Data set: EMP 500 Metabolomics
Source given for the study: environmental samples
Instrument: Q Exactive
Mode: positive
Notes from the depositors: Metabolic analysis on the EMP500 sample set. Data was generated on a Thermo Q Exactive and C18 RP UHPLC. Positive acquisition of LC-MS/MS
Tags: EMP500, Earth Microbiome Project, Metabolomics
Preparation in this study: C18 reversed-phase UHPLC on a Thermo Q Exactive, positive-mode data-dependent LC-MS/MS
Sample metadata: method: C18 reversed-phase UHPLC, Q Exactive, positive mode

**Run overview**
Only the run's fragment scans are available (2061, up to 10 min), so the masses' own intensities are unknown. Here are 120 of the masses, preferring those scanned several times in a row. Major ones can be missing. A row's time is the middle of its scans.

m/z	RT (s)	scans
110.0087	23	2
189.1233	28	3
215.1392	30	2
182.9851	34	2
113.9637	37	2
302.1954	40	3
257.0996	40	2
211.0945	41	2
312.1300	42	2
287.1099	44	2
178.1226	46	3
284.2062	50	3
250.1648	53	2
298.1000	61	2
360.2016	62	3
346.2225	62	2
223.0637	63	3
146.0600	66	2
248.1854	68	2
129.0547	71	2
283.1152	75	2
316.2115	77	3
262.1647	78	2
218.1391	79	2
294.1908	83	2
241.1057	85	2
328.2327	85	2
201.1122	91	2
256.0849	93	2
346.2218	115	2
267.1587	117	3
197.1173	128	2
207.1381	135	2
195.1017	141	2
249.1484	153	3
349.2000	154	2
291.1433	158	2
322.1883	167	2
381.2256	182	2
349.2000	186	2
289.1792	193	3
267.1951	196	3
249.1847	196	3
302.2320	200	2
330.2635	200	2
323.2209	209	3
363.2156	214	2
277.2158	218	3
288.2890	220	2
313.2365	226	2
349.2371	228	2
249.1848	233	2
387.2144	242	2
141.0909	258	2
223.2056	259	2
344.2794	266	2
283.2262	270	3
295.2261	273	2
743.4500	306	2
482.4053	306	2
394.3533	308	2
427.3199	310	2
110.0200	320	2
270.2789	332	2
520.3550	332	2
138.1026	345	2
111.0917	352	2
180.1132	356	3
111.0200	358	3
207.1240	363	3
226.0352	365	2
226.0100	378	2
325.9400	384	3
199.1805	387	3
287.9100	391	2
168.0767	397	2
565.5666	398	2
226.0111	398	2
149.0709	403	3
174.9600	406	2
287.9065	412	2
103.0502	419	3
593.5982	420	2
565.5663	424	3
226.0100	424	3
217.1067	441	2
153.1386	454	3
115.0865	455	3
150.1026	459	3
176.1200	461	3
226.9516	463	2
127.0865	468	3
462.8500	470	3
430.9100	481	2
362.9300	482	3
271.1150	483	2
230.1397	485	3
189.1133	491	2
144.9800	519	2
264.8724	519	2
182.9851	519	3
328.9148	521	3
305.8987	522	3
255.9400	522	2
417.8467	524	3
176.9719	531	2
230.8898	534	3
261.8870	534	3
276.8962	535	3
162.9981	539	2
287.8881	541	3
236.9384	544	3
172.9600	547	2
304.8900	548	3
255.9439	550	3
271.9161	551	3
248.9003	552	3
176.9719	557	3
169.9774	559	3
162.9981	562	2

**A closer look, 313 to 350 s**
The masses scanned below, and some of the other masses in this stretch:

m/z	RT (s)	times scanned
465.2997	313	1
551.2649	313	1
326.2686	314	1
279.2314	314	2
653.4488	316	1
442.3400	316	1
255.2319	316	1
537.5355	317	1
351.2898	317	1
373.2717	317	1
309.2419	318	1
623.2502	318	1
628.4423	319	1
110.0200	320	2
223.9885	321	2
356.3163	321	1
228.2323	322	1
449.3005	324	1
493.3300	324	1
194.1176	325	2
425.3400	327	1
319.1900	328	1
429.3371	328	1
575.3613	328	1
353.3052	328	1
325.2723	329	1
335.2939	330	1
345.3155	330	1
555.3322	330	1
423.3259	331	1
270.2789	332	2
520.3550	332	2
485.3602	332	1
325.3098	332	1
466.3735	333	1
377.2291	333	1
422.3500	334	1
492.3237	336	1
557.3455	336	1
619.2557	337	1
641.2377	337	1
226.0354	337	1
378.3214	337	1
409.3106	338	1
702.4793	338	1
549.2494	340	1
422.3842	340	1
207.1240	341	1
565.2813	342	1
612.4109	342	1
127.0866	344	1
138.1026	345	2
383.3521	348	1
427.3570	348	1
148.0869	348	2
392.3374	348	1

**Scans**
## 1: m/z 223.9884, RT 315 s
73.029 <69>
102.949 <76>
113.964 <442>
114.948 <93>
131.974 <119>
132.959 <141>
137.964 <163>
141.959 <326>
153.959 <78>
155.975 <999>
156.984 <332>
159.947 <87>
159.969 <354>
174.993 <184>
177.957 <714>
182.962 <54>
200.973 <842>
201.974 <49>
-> Reads as inorganic or metal-containing ion. (p = 0.80)

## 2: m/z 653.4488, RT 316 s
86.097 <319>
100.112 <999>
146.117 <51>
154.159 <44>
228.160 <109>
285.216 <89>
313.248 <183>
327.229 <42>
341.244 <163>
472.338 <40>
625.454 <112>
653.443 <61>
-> [M+H]+ of C34H60N4O8; a weak lead is Sporidesmolide II, CCC(C)C1N=C(O)C(C(C)C)OC(=O)C(CC(C)C)N(C)C(=O)C(C(C)C)N=C(O)C(C(C)C)OC(=O)C(CC(C)C)N=C1O or something close to it. (p = 0.61).
Peak formulas, by exact mass:
- 86.097 = C5H12N+
- 100.112 = C6H14N+
- 146.117 = C7H16NO2+
- 154.159 = C10H20N+
- 228.160 = C12H22NO3+
- 285.216 = C15H29N2O3+
- 313.248 = C17H33N2O3+
- 327.229 = C17H31N2O4+
- 341.244 = C18H33N2O4+
- 472.338 = C24H46N3O6+
- 625.454 = C33H61N4O7+
- 653.443 = C34H61N4O8+ precursor

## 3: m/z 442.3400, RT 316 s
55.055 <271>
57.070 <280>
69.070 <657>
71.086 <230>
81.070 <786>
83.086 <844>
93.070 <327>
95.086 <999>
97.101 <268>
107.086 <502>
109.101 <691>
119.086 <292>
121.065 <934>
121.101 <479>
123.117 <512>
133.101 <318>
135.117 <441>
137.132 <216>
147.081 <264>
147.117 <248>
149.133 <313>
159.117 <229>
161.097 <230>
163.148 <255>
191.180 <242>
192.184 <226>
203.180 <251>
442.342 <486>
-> Tentative composition C29H45O3+. What was isolated is the M+1 isotope of that ion. (p = 0.90)

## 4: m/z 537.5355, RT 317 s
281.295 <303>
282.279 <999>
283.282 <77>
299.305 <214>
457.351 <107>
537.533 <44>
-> [M+H]+ of C34H68N2O2; a weak lead is N-[2-(hexadecanoylamino)ethyl]hexadecanamide, CCCCCCCCCCCCCCCC(=O)NCCNC(=O)CCCCCCCCCCCCCCC or something close to it. (p = 0.67). Likely class: Fatty Acyls.
Peak formulas, by exact mass:
- 281.295 = C18H37N2+
- 282.279 = C18H36NO+
- 299.305 = C18H39N2O+
- 537.533 = C34H69N2O2+ precursor

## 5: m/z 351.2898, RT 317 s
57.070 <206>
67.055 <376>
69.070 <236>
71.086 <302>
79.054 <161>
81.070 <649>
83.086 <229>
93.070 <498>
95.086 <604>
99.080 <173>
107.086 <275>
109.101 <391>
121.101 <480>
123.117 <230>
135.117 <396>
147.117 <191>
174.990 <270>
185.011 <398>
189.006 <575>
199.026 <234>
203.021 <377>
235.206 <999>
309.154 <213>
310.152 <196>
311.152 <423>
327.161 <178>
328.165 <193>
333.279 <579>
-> Composition C22H39O3+; not identified further. (p = 1.00).
Peak formulas, by exact mass:
- 57.070 = C4H9+
- 67.055 = C5H7+
- 69.070 = C5H9+
- 71.086 = C5H11+
- 79.054 = C6H7+
- 81.070 = C6H9+
- 83.086 = C6H11+
- 93.070 = C7H9+
- 95.086 = C7H11+
- 99.080 = C6H11O+
- 107.086 = C8H11+
- 109.101 = C8H13+
- 123.117 = C9H15+
- 135.117 = C10H15+
- 147.117 = C11H15+
- 235.206 = C16H27O+
- 333.279 = C22H37O2+

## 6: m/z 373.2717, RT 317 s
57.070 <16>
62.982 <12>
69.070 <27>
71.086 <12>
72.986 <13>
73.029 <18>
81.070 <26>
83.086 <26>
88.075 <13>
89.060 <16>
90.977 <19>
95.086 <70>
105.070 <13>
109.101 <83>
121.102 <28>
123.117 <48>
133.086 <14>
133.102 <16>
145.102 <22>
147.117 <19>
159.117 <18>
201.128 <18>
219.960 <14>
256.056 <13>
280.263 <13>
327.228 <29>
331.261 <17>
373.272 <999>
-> Tentative composition C24H37O3+. A better scan would help confirm this. (p = 0.79).
Peak formulas, by exact mass:
- 57.070 = C4H9+
- 69.070 = C5H9+
- 71.086 = C5H11+
- 73.029 = C3H5O2+
- 81.070 = C6H9+
- 83.086 = C6H11+
- 95.086 = C7H11+
- 105.070 = C8H9+
- 109.101 = C8H13+
- 123.117 = C9H15+
- 133.102 = C10H13+
- 145.102 = C11H13+
- 147.117 = C11H15+
- 159.117 = C12H15+
- 201.128 = C14H17O+
- 373.272 = C24H37O3+ precursor

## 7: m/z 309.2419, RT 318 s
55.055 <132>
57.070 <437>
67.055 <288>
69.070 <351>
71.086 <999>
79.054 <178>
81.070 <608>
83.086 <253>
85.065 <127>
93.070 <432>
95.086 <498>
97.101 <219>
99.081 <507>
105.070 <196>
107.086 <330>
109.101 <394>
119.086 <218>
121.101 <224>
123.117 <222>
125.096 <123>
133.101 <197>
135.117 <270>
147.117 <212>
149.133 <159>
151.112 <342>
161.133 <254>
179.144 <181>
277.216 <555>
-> A weak lead: FA 18:3;O methyl ester, C19H32O3, [M+H]+. (p = 0.62).
Peak formulas, by exact mass:
- 55.055 = C4H7+
- 57.070 = C4H9+
- 67.055 = C5H7+
- 69.070 = C5H9+
- 71.086 = C5H11+
- 79.054 = C6H7+
- 81.070 = C6H9+
- 83.086 = C6H11+
- 85.065 = C5H9O+
- 93.070 = C7H9+
- 95.086 = C7H11+
- 97.101 = C7H13+
- 99.081 = C6H11O+
- 105.070 = C8H9+
- 107.086 = C8H11+
- 109.101 = C8H13+
- 119.086 = C9H11+
- 123.117 = C9H15+
- 125.096 = C8H13O+
- 133.101 = C10H13+
- 135.117 = C10H15+
- 147.117 = C11H15+
- 149.133 = C11H17+
- 151.112 = C10H15O+
- 161.133 = C12H17+
- 179.144 = C12H19O+
- 277.216 = C18H29O2+

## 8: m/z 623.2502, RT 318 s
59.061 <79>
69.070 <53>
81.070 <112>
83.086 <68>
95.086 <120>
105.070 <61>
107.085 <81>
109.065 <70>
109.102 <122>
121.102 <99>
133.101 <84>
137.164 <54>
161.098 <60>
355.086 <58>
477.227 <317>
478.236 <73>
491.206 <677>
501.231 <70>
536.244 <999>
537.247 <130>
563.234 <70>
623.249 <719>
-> Small ions: 133.101 C10H13+, 109.102 C8H13+, 109.065 C7H9O+, 107.085 C8H11+, 105.070 C8H9+, 95.086 C7H11+, 83.086 C6H11+, 81.070 C6H9+, 69.070 C5H9+, 59.061 C2H7N2+. No confident formula. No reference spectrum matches.

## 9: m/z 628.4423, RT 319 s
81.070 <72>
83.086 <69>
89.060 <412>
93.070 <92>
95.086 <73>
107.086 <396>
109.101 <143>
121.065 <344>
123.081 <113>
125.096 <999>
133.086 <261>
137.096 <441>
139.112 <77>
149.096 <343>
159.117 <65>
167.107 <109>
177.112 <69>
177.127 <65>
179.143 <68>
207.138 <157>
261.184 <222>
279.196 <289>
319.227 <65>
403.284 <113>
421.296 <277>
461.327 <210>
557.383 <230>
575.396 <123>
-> Ion C34H62NO9+, likely [M+NH4]+ of C34H58O9; structure open. (p = 0.99).
Structure candidates for C34H58O9 [M+NH4]+, most likely first:
- CCC(C(=O)C(C)C(O)C(C)C1OC(O)(CC(=O)O)C(C)CC1C)C1OC(C)(C23OC(CC)C(CC)(CC2C)O3)CC1C, p=0.07
- CCC(=O)C(C)C1OC2(CCC(C)(C3CCC(CC)(C4OC(C5OC(O)(CO)C(C)CC5C)CC4C)O3)O2)CC(O)C1C, p=0.06
- none of these, p=0.87
Peak formulas, by exact mass:
- 81.070 = C6H9+
- 83.086 = C6H11+
- 93.070 = C7H9+
- 95.086 = C7H11+
- 107.086 = C8H11+
- 109.101 = C8H13+
- 121.065 = C8H9O+
- 123.081 = C8H11O+
- 125.096 = C8H13O+
- 137.096 = C9H13O+
- 139.112 = C9H15O+
- 149.096 = C10H13O+
- 159.117 = C12H15+
- 167.107 = C10H15O2+
- 177.127 = C12H17O+
- 179.143 = C12H19O+
- 207.138 = C13H19O2+
- 261.184 = C17H25O2+
- 279.196 = C17H27O3+
- 319.227 = C20H31O3+
- 421.296 = C25H41O5+
- 557.383 = C34H53O6+
- 575.396 = C34H55O7+

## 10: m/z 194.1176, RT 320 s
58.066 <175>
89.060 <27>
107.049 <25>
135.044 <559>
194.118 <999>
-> Ion C11H16NO2+, likely [M]+ of C11H16NO2; structure open. (p = 0.88).
Structure candidates for C11H16NO2 [M]+, most likely first:
- (4-carboxyphenyl)methyl-trimethylazanium, C[N+](C)(C)Cc1ccc(C(=O)O)cc1, p=0.57
- (3-carboxyphenyl)methyl-trimethylazanium, C[N+](C)(C)Cc1cccc(C(=O)O)c1, p=0.06
- none of these, p=0.37
Peak formulas, by exact mass:
- 58.066 = C3H8N+
- 107.049 = C7H7O+
- 135.044 = C8H7O2+
- 194.118 = C11H16NO2+ precursor

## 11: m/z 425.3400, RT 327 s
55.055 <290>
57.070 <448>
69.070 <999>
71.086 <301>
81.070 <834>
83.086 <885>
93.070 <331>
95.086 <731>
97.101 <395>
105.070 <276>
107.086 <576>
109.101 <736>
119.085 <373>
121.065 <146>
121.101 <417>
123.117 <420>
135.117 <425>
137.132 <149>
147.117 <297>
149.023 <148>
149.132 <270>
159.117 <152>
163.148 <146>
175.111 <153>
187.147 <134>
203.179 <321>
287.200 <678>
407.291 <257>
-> [M+H]+ of C29H44O2, probably stigmasta-4,22-diene-3,6-dione, CCC(C=CC(C)C1CCC2C3CC(=O)C4=CC(=O)CCC4(C)C3CCC12C)C(C)C. (p = 0.74).
Structure candidates for C29H44O2 [M+H]+, most likely first:
- stigmasta-4,22-diene-3,6-dione, CCC(C=CC(C)C1CCC2C3CC(=O)C4=CC(=O)CCC4(C)C3CCC12C)C(C)C, p=0.74
- none of these, p=0.26
Peak formulas, by exact mass:
- 55.055 = C4H7+
- 57.070 = C4H9+
- 69.070 = C5H9+
- 71.086 = C5H11+
- 81.070 = C6H9+
- 83.086 = C6H11+
- 93.070 = C7H9+
- 95.086 = C7H11+
- 97.101 = C7H13+
- 105.070 = C8H9+
- 107.086 = C8H11+
- 109.101 = C8H13+
- 119.085 = C9H11+
- 121.065 = C8H9O+
- 123.117 = C9H15+
- 135.117 = C10H15+
- 137.132 = C10H17+
- 147.117 = C11H15+
- 149.132 = C11H17+
- 159.117 = C12H15+
- 163.148 = C12H19+
- 175.111 = C12H15O+
- 187.147 = C14H19+
- 203.179 = C15H23+
- 287.200 = C19H27O2+ from *C1CCC2C3CC(=O)C4=CC(=O)CCC4(C)C3CCC12C

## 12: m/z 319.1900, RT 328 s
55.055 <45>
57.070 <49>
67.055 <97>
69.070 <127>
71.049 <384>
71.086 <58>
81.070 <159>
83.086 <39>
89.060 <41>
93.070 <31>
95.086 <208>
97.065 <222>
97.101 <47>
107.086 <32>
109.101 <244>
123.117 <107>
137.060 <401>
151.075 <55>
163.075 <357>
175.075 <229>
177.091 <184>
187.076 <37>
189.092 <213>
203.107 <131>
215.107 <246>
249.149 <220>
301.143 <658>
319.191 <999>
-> Tentative composition C17H28NaO4+. Another ion of the same compound would help confirm this. (p = 0.66).
Peak formulas, by exact mass:
- 55.055 = C4H7+
- 57.070 = C4H9+
- 67.055 = C5H7+
- 69.070 = C5H9+
- 71.049 = C4H7O+
- 71.086 = C5H11+
- 81.070 = C6H9+
- 83.086 = C6H11+
- 93.070 = C7H9+
- 95.086 = C7H11+
- 97.065 = C6H9O+
- 97.101 = C7H13+
- 107.086 = C8H11+
- 109.101 = C8H13+
- 123.117 = C9H15+
- 137.060 = C8H9O2+
- 151.075 = C9H11O2+
- 163.075 = C10H11O2+
- 175.075 = C11H11O2+
- 177.091 = C11H13O2+
- 249.149 = C15H21O3+
- 319.191 = C17H28NaO4+ precursor

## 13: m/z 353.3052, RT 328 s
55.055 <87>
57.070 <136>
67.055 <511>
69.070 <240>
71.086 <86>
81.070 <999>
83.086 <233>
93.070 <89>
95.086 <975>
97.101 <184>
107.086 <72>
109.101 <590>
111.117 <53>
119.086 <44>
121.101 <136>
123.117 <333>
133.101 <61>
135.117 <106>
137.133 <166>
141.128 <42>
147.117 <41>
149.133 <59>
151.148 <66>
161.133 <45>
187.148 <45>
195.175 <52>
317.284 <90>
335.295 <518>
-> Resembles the [M+H-H2O]+ spectrum of FA 18:1;O2 (m/z 297.2424); the precursor differs by +C4H8. Ion formula C22H41O3+. Suggests C4H8 more (longer chain). The scaffold is a hypothesis.
Peak formulas, by exact mass:
- 55.055 = C4H7+
- 57.070 = C4H9+
- 67.055 = C5H7+
- 69.070 = C5H9+
- 71.086 = C5H11+
- 81.070 = C6H9+
- 83.086 = C6H11+
- 93.070 = C7H9+
- 95.086 = C7H11+
- 97.101 = C7H13+
- 107.086 = C8H11+
- 109.101 = C8H13+
- 111.117 = C8H15+
- 119.086 = C9H11+
- 123.117 = C9H15+
- 133.101 = C10H13+
- 135.117 = C10H15+
- 137.133 = C10H17+
- 141.128 = C9H17O+
- 147.117 = C11H15+
- 149.133 = C11H17+
- 151.148 = C11H19+
- 161.133 = C12H17+
- 187.148 = C14H19+
- 195.175 = C13H23O+
- 317.284 = C22H37O+
- 335.295 = C22H39O2+

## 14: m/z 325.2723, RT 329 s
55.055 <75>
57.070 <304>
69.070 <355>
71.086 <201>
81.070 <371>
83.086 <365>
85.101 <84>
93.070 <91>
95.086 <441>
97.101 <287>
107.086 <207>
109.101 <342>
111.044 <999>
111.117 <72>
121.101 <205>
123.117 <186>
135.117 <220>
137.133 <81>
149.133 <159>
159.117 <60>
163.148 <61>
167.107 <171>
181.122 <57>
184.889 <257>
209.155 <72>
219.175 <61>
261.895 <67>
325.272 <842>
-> Level 3: related to FA 16:1, with +C4H6O (+70.0419 Da). Ion C20H37O3+, neutral C20H36O3. Treat the relationship as a lead only.
Peak formulas, by exact mass:
- 55.055 = C4H7+
- 57.070 = C4H9+
- 69.070 = C5H9+
- 71.086 = C5H11+
- 81.070 = C6H9+
- 83.086 = C6H11+
- 85.101 = C6H13+
- 93.070 = C7H9+
- 95.086 = C7H11+
- 97.101 = C7H13+
- 107.086 = C8H11+
- 109.101 = C8H13+
- 111.117 = C8H15+
- 123.117 = C9H15+
- 135.117 = C10H15+
- 137.133 = C10H17+
- 149.133 = C11H17+
- 163.148 = C12H19+
- 167.107 = C10H15O2+
- 181.122 = C11H17O2+
- 209.155 = C13H21O2+
- 325.272 = C20H37O3+ precursor

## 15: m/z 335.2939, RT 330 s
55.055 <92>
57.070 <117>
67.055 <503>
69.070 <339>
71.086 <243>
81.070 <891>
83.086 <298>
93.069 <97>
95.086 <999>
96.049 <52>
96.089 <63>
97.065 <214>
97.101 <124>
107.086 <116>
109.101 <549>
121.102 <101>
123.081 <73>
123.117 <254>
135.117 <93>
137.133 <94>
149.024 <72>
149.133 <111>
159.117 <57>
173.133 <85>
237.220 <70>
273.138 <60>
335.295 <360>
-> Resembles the [M+H-H2O]+ spectrum of FA 20:2;O (m/z 307.2632); the precursor differs by +C2H4. Ion formula C22H39O2+. Likely change: C2H4 more (chain two carbons longer, or two methyls). The scaffold is a hypothesis.
Peak formulas, by exact mass:
- 55.055 = C4H7+
- 57.070 = C4H9+
- 67.055 = C5H7+
- 69.070 = C5H9+
- 71.086 = C5H11+
- 81.070 = C6H9+
- 83.086 = C6H11+
- 93.069 = C7H9+
- 95.086 = C7H11+
- 97.065 = C6H9O+
- 97.101 = C7H13+
- 107.086 = C8H11+
- 109.101 = C8H13+
- 123.081 = C8H11O+
- 123.117 = C9H15+
- 135.117 = C10H15+
- 137.133 = C10H17+
- 149.133 = C11H17+
- 159.117 = C12H15+
- 173.133 = C13H17+
- 335.295 = C22H39O2+ precursor

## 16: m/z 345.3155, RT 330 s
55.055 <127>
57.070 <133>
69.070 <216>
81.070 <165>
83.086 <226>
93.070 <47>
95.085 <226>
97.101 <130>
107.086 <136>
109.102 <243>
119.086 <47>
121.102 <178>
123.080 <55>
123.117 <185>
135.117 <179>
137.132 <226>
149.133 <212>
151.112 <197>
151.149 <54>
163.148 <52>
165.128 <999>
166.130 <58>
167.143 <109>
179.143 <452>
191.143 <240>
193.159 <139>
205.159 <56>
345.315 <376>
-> Tentative composition C24H41O+. (p = 0.84).
Peak formulas, by exact mass:
- 55.055 = C4H7+
- 57.070 = C4H9+
- 69.070 = C5H9+
- 81.070 = C6H9+
- 83.086 = C6H11+
- 93.070 = C7H9+
- 95.085 = C7H11+
- 97.101 = C7H13+
- 107.086 = C8H11+
- 109.102 = C8H13+
- 119.086 = C9H11+
- 123.080 = C8H11O+
- 123.117 = C9H15+
- 135.117 = C10H15+
- 137.132 = C10H17+
- 149.133 = C11H17+
- 151.112 = C10H15O+
- 151.149 = C11H19+
- 163.148 = C12H19+
- 165.128 = C11H17O+
- 167.143 = C11H19O+
- 179.143 = C12H19O+
- 191.143 = C13H19O+
- 193.159 = C13H21O+
- 205.159 = C14H21O+
- 345.315 = C24H41O+ precursor

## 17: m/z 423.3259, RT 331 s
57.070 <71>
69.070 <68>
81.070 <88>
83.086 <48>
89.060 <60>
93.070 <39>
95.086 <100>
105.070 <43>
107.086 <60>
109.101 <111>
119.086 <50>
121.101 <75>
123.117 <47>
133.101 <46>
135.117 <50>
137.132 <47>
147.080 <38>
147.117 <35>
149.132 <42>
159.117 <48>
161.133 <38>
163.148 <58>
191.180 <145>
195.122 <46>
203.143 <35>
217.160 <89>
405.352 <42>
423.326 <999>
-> Tentative composition C29H43O2+. (p = 0.76).
Peak formulas, by exact mass:
- 57.070 = C4H9+
- 69.070 = C5H9+
- 81.070 = C6H9+
- 83.086 = C6H11+
- 93.070 = C7H9+
- 95.086 = C7H11+
- 105.070 = C8H9+
- 107.086 = C8H11+
- 109.101 = C8H13+
- 119.086 = C9H11+
- 123.117 = C9H15+
- 133.101 = C10H13+
- 135.117 = C10H15+
- 137.132 = C10H17+
- 147.080 = C10H11O+
- 147.117 = C11H15+
- 149.132 = C11H17+
- 159.117 = C12H15+
- 161.133 = C12H17+
- 163.148 = C12H19+
- 191.180 = C14H23+
- 203.143 = C14H19O+
- 217.160 = C15H21O+
- 423.326 = C29H43O2+ precursor

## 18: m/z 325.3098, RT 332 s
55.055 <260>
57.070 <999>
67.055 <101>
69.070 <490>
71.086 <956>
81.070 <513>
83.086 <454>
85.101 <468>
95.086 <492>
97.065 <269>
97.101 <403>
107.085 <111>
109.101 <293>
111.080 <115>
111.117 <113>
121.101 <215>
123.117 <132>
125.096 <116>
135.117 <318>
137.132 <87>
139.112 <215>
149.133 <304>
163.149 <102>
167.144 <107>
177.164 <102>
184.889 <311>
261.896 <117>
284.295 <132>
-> Likely the lipid FA 21:1 (C21H40O2, [M+H]+). (p = 0.79).
Peak formulas, by exact mass:
- 55.055 = C4H7+
- 57.070 = C4H9+
- 67.055 = C5H7+
- 69.070 = C5H9+
- 71.086 = C5H11+
- 81.070 = C6H9+
- 83.086 = C6H11+
- 85.101 = C6H13+
- 95.086 = C7H11+
- 97.065 = C6H9O+
- 97.101 = C7H13+
- 107.085 = C8H11+
- 109.101 = C8H13+
- 111.080 = C7H11O+
- 111.117 = C8H15+
- 123.117 = C9H15+
- 125.096 = C8H13O+
- 135.117 = C10H15+
- 137.132 = C10H17+
- 139.112 = C9H15O+
- 149.133 = C11H17+
- 163.149 = C12H19+
- 167.144 = C11H19O+
- 177.164 = C13H21+

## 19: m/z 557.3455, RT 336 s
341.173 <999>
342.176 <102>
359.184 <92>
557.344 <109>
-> Candidate ion formulas, none certain: C25H53N2O9S+, score 0.17. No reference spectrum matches.

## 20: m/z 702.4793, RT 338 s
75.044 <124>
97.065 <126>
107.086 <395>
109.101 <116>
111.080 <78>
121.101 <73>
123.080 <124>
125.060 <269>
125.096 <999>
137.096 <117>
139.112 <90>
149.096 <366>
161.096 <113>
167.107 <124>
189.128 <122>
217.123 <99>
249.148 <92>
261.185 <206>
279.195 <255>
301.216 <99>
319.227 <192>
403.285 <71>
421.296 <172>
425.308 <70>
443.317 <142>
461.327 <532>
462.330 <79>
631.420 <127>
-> Ion C37H68NO11+, likely [M+NH4]+ of C37H64O11; structure open. (p = 0.98).
Structure candidates for C37H64O11 [M+NH4]+, most likely first:
- CCC1(C2OC(C3OC(O)(CO)C(C)CC3C)CC2C)CCC(C2(C)CCC3(CC(O)C(C)C(C(C)C(OC)C(C)C(=O)OC)O3)O2)O1, p=0.12
- CCC1(C2OC(C3OC(CO)(OC)C(C)CC3C)CC2C)CCC(C2(C)CCC3(CC(O)C(C)C(C(C)C(OC)C(C)C(=O)O)O3)O2)O1, p=0.04
- CCC1(C2CCC(CC)(C3OC(C4OC(O)(CO)C(C)CC4C)CC3C)O2)CCC2(CC(O)C(C)C(C(C)C(OC)C(C)C(=O)O)O2)O1, p=0.03
- none of these, p=0.81
Peak formulas, by exact mass:
- 75.044 = C3H7O2+
- 97.065 = C6H9O+
- 107.086 = C8H11+
- 109.101 = C8H13+
- 111.080 = C7H11O+
- 123.080 = C8H11O+
- 125.060 = C7H9O2+
- 125.096 = C8H13O+
- 137.096 = C9H13O+
- 139.112 = C9H15O+
- 149.096 = C10H13O+
- 161.096 = C11H13O+
- 167.107 = C10H15O2+
- 189.128 = C13H17O+
- 217.123 = C14H17O2+
- 249.148 = C15H21O3+
- 261.185 = C17H25O2+
- 279.195 = C17H27O3+
- 301.216 = C20H29O2+
- 319.227 = C20H31O3+
- 421.296 = C25H41O5+
- 631.420 = C37H59O8+

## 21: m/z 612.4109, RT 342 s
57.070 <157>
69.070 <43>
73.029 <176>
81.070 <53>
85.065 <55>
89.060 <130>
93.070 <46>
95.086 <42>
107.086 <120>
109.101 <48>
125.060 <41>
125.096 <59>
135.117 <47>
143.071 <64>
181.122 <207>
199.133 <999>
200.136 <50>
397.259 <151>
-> Ion C33H58NO9+, likely [M+NH4]+ of C33H54O9; structure open. (p = 0.93).
Structure candidates for C33H54O9 [M+NH4]+, most likely first:
- CCC1CC2CCC(O2)C(C)C(=O)OC(CC)CC2CCC(O2)C(C)C(=O)OC(CC)CC2CCC(O2)C(C)C(=O)O1 (in silico), p=0.16
- none of these, p=0.84
Peak formulas, by exact mass:
- 57.070 = C4H9+
- 69.070 = C5H9+
- 73.029 = C3H5O2+
- 81.070 = C6H9+
- 85.065 = C5H9O+
- 93.070 = C7H9+
- 95.086 = C7H11+
- 107.086 = C8H11+
- 109.101 = C8H13+
- 125.060 = C7H9O2+
- 125.096 = C8H13O+
- 135.117 = C10H15+
- 143.071 = C7H11O3+
- 181.122 = C11H17O2+
- 199.133 = C11H19O3+
- 397.259 = C22H37O6+

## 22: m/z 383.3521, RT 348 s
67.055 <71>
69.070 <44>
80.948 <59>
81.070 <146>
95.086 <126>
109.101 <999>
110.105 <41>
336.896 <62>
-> Ion C24H47O3+, likely [M+H]+ of C24H46O3; structure open. (p = 0.90).
Peak formulas, by exact mass:
- 67.055 = C5H7+
- 69.070 = C5H9+
- 81.070 = C6H9+
- 95.086 = C7H11+
- 109.101 = C8H13+

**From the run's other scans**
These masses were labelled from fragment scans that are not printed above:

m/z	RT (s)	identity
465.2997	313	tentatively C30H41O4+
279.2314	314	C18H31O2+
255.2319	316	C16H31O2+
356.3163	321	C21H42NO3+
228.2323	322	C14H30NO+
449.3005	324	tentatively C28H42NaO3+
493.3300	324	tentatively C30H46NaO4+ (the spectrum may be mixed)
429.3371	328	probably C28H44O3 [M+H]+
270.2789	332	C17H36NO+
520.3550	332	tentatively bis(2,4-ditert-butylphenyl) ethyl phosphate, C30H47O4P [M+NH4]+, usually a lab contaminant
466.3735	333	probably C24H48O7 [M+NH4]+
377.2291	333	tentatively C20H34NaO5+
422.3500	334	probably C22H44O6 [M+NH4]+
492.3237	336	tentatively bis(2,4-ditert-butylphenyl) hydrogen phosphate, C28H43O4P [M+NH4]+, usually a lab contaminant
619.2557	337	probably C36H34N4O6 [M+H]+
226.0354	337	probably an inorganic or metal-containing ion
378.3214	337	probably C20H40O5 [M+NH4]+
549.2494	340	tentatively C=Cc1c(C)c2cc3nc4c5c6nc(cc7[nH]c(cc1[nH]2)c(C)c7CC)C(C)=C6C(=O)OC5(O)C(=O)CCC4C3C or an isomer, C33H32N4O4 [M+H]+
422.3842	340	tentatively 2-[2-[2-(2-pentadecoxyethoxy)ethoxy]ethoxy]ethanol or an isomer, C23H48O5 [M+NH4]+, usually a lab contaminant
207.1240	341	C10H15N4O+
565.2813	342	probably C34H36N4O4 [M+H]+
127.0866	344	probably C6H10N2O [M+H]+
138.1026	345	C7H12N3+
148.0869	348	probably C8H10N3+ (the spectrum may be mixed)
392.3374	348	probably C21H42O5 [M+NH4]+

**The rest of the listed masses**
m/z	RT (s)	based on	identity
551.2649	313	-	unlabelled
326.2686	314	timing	probably [M+NH4]+ of the molecule that gives 309.2419 (tentatively FA 18:3;O methyl ester)
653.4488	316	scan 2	tentatively Sporidesmolide II or an isomer, C34H60N4O8 [M+H]+
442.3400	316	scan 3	perhaps an isotope peak of C29H45O3+
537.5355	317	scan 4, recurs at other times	tentatively N-[2-(hexadecanoylamino)ethyl]hexadecanamide or an isomer, C34H68N2O2 [M+H]+, usually a lab contaminant (perhaps background, or a peak's tail)
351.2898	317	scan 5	C22H39O3+
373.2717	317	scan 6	tentatively C24H37O3+
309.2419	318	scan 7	tentatively FA 18:3;O methyl ester, C19H32O3 [M+H]+
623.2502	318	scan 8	unlabelled
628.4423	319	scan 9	probably C34H58O9 [M+NH4]+
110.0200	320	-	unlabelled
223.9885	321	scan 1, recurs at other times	probably an inorganic or metal-containing ion (perhaps background, or a peak's tail)
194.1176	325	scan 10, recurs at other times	probably C11H16NO2 [M]+ (perhaps background, or a peak's tail)
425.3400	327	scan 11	likely stigmasta-4,22-diene-3,6-dione, C29H44O2 [M+H]+
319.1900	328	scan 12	tentatively C17H28NaO4+
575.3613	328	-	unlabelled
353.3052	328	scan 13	C22H41O3+
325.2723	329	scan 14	C20H37O3+
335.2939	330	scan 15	C22H39O2+
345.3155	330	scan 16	tentatively C24H41O+
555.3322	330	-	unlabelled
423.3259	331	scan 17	tentatively C29H43O2+
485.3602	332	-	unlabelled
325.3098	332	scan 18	likely FA 21:1, C21H40O2 [M+H]+
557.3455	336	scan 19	unlabelled
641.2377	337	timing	probably [M+Na]+ of the molecule that gives 619.2557 (C36H34N4O6)
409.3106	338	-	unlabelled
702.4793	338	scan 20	probably C37H64O11 [M+NH4]+
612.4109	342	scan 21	probably C33H54O9 [M+NH4]+
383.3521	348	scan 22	probably C24H46O3 [M+H]+
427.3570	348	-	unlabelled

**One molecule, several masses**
- At 318 s, 2 masses probably come from one molecule, tentatively FA 18:3;O methyl ester (C19H32O3): 309.2419 [M+H]+ and 326.2686 [M+NH4]+.
- At 337 s, 2 masses probably come from one molecule, C36H34N4O6: 619.2557 [M+H]+ and 641.2377 [M+Na]+.